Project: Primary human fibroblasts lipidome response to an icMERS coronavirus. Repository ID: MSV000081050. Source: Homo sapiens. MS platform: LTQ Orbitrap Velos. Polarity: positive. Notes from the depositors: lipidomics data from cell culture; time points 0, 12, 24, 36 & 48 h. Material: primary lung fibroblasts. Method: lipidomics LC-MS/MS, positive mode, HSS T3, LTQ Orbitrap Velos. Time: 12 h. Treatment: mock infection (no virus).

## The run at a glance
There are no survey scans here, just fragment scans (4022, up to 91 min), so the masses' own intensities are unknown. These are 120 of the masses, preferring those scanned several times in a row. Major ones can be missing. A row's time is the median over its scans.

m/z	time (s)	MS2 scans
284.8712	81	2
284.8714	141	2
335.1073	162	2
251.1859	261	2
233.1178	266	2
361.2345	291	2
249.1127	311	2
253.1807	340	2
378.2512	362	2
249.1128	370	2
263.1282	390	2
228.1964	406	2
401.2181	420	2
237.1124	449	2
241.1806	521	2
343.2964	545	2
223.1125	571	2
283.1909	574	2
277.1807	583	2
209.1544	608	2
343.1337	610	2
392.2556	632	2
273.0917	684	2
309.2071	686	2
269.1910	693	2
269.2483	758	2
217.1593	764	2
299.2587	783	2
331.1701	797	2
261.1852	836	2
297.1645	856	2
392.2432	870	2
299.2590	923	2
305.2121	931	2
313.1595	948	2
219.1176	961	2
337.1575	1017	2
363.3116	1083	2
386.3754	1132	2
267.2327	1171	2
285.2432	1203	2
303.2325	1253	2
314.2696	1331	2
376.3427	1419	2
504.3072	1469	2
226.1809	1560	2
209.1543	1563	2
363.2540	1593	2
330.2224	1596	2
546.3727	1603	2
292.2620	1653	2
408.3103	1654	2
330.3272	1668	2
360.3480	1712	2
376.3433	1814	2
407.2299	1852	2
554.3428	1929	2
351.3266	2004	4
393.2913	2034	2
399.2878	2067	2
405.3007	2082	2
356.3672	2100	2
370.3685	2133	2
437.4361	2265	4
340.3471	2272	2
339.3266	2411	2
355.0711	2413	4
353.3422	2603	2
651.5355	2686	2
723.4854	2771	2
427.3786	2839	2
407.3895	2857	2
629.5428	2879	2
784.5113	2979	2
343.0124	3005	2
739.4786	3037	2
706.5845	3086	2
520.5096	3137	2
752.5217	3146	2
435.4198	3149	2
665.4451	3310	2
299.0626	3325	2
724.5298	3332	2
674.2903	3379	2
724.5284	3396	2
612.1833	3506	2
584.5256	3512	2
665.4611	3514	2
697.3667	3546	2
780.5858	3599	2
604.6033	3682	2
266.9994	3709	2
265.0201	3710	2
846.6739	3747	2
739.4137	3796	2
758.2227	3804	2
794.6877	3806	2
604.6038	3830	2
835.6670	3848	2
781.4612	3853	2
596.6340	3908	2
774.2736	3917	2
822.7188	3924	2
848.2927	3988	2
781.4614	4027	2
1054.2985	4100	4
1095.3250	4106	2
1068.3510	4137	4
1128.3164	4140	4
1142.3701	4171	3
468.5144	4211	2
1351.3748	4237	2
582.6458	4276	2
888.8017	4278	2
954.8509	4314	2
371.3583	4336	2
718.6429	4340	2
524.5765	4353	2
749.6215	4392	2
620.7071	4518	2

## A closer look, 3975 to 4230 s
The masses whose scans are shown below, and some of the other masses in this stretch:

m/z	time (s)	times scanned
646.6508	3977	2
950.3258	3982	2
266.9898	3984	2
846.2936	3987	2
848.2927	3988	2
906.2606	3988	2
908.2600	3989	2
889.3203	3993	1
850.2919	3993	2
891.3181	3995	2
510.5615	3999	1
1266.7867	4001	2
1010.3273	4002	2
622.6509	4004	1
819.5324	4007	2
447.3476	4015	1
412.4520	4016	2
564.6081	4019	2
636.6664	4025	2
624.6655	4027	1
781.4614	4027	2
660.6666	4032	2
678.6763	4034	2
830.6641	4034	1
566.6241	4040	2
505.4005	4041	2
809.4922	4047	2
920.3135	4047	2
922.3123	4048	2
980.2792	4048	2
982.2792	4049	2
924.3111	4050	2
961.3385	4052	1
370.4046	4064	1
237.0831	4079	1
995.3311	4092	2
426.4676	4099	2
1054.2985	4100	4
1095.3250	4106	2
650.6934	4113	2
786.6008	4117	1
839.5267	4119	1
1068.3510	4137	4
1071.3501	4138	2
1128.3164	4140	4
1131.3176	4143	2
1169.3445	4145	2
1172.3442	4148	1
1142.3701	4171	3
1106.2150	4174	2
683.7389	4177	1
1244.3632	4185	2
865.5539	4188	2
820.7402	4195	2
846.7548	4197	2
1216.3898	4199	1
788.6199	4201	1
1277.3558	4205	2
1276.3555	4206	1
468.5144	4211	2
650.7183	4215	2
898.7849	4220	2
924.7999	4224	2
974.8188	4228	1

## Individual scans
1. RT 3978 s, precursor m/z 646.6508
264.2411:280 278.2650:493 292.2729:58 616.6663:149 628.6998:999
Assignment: The ion is C43H84NO2+. This scan alone may not settle the call. Much of the strong signal is not assigned to this ion.

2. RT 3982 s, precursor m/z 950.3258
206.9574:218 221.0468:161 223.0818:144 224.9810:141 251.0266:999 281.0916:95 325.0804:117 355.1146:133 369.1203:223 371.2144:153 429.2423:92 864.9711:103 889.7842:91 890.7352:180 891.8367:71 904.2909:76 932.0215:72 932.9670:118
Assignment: Reads as siloxane background ion. This scan alone may not settle the call. Confidence 0.93.

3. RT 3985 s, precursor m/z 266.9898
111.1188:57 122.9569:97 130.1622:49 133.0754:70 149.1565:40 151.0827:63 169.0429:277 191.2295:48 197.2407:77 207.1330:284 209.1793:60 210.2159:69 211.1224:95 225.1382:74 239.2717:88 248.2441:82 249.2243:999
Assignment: Reads as inorganic or metal-containing ion. This scan alone may not settle the call. Confidence 0.78.

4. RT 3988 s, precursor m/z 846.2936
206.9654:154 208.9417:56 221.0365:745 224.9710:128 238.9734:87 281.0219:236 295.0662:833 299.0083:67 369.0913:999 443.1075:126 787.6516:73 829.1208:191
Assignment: Reads as siloxane background ion. This scan alone may not settle the call. Confidence 0.93.

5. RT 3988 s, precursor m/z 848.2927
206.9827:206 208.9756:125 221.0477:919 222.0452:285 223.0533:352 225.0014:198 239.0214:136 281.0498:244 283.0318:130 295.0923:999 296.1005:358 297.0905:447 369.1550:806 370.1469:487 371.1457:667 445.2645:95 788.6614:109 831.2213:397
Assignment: Reads as siloxane background ion. This scan alone may not settle the call. Confidence 0.93.

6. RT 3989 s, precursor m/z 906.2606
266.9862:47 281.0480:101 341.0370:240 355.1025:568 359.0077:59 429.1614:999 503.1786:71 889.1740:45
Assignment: Reads as siloxane background ion. This scan alone may not settle the call. Confidence 0.93.

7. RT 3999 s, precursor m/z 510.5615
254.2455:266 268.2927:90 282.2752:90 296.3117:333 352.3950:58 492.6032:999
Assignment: The ion is C34H72NO+. This scan alone may not settle the call.

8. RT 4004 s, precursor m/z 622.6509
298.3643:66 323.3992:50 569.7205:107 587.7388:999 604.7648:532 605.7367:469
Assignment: The ion is C41H84NO2+. This scan alone may not settle the call. Much of the strong signal is not assigned to this ion.

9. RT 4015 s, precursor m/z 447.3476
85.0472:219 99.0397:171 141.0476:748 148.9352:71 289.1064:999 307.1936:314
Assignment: Best ion formula, uncertain: C28H47O4+. This scan alone may not settle the call. Much of the strong signal is not assigned to this ion.

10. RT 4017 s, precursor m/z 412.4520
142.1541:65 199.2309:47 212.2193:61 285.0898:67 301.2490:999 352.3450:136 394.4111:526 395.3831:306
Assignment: The ion is C27H58NO+. This scan alone may not settle the call. Much of the strong signal is not assigned to this ion.

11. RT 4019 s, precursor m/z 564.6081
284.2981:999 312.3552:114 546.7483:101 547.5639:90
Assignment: Best ion formula, uncertain: C38H78NO+.

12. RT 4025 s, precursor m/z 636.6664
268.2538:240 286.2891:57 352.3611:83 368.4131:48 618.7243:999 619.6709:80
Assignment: The ion is C42H86NO2+. This scan alone may not settle the call. Much of the strong signal is not assigned to this ion.

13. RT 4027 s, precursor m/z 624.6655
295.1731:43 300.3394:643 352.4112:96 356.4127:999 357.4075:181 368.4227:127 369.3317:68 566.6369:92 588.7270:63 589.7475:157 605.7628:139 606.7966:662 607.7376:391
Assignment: Reads as inorganic or metal-containing ion. This scan alone may not settle the call. Confidence 0.78.

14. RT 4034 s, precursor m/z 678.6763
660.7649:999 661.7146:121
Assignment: Best ion formula, uncertain: C44H88NO3+. This scan alone may not settle the call. Much of the strong signal is not assigned to this ion.

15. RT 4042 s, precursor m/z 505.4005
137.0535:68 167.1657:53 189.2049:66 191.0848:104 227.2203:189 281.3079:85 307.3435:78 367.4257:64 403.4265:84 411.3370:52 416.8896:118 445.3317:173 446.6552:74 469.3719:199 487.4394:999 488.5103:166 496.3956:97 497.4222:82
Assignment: Best ion formula, uncertain: C30H53N2O4+. This scan alone may not settle the call.

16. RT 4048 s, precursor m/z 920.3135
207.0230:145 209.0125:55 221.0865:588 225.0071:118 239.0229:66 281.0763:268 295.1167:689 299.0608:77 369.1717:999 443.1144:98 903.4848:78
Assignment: Reads as siloxane background ion. This scan alone may not settle the call. Confidence 0.93.

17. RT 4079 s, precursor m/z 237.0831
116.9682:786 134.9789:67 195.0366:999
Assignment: Reads as inorganic or metal-containing ion. Confidence 0.93.

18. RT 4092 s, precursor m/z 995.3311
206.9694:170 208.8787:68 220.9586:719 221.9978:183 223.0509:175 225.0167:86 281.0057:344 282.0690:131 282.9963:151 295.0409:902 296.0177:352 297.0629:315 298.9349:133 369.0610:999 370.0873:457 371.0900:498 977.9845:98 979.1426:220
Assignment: Reads as siloxane background ion. This scan alone may not settle the call. Confidence 0.93.

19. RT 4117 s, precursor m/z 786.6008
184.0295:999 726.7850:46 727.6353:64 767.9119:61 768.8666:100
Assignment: Best ion formula, uncertain: C44H85NO8P+. Confidence 0.77. Likely class: Glycerophospholipids.
Peaks:
- 184.0295 C8H9O3P+•

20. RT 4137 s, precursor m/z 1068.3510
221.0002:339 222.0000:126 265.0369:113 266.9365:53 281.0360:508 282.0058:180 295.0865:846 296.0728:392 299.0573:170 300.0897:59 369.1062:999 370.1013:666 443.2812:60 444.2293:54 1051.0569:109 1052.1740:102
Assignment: Reads as siloxane background ion. This scan alone may not settle the call. Confidence 0.93.

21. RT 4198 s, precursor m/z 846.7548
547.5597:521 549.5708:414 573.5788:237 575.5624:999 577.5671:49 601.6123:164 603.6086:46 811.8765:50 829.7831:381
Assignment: The ion is C53H100NO6+. This scan alone may not settle the call.

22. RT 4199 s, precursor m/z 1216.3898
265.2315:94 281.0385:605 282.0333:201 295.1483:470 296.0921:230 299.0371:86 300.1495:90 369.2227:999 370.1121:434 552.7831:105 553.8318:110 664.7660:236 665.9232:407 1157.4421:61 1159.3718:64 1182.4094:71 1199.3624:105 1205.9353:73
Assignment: Reads as siloxane background ion. This scan alone may not settle the call. Confidence 0.93.

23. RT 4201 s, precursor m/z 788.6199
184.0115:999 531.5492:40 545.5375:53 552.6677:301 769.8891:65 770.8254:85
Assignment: Best ion formula, uncertain: C44H87NO8P+. This scan alone may not settle the call.

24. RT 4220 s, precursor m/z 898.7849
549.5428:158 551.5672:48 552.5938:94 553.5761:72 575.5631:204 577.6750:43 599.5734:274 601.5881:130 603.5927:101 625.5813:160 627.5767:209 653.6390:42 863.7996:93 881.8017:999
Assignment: Best ion formula, uncertain: C57H104NO6+.

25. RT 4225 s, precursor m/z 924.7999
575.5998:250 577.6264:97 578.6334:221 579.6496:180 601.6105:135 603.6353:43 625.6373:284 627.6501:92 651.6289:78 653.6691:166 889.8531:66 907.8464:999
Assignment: Best ion formula, uncertain: C59H106NO6+.

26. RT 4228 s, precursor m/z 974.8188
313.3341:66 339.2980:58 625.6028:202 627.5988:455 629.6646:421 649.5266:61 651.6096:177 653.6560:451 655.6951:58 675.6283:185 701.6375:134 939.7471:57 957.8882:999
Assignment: Best ion formula, uncertain: C63H108NO6+.

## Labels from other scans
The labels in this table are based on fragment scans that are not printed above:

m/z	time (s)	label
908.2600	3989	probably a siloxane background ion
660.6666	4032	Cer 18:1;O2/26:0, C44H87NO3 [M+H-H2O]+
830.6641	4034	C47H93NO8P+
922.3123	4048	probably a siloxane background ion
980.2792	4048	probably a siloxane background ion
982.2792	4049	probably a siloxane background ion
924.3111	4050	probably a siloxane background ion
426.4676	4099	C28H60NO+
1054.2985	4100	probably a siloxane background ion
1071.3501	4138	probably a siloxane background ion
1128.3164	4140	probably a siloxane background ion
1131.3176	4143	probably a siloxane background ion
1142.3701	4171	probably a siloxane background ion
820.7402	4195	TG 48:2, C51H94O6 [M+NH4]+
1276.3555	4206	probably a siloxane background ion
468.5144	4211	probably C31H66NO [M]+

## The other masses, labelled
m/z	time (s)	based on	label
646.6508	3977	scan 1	probably C43H84NO2+ (the spectrum may be mixed)
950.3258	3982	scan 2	probably a siloxane background ion
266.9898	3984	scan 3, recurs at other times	probably an inorganic or metal-containing ion (perhaps background, or a peak's tail)
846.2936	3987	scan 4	probably a siloxane background ion
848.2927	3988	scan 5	probably a siloxane background ion
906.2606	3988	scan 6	probably a siloxane background ion
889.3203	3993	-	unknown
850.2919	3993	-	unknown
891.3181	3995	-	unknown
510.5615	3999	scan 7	probably C34H72NO+
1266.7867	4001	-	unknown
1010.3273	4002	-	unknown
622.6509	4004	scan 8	probably C41H84NO2+ (the spectrum may be mixed)
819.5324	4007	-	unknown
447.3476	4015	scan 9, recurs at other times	tentatively C28H47O4+ (the spectrum may be mixed) (perhaps background, or a peak's tail)
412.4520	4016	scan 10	probably C27H58NO+ (the spectrum may be mixed)
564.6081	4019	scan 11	tentatively C38H78NO+
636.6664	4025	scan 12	probably C42H86NO2+ (the spectrum may be mixed)
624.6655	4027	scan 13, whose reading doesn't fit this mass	unknown
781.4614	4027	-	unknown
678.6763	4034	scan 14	tentatively C44H88NO3+ (the spectrum may be mixed)
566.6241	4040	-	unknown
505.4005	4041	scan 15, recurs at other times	tentatively C30H53N2O4+ (perhaps background, or a peak's tail)
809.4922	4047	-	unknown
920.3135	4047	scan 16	probably a siloxane background ion
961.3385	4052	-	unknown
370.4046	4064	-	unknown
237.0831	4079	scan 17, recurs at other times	probably an inorganic or metal-containing ion (perhaps background, or a peak's tail)
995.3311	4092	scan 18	probably a siloxane background ion
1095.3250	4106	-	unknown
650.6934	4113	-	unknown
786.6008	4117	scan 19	tentatively C44H85NO8P+
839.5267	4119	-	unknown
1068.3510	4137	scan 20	probably a siloxane background ion
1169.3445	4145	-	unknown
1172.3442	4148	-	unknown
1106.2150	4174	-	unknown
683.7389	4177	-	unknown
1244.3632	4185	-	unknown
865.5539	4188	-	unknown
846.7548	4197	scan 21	probably C53H100NO6+
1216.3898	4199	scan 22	probably a siloxane background ion
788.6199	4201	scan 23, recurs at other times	tentatively C44H87NO8P+ (perhaps background, or a peak's tail)
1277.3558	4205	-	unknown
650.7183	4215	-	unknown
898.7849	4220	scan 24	tentatively C57H104NO6+
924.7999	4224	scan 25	tentatively C59H106NO6+
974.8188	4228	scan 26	tentatively C63H108NO6+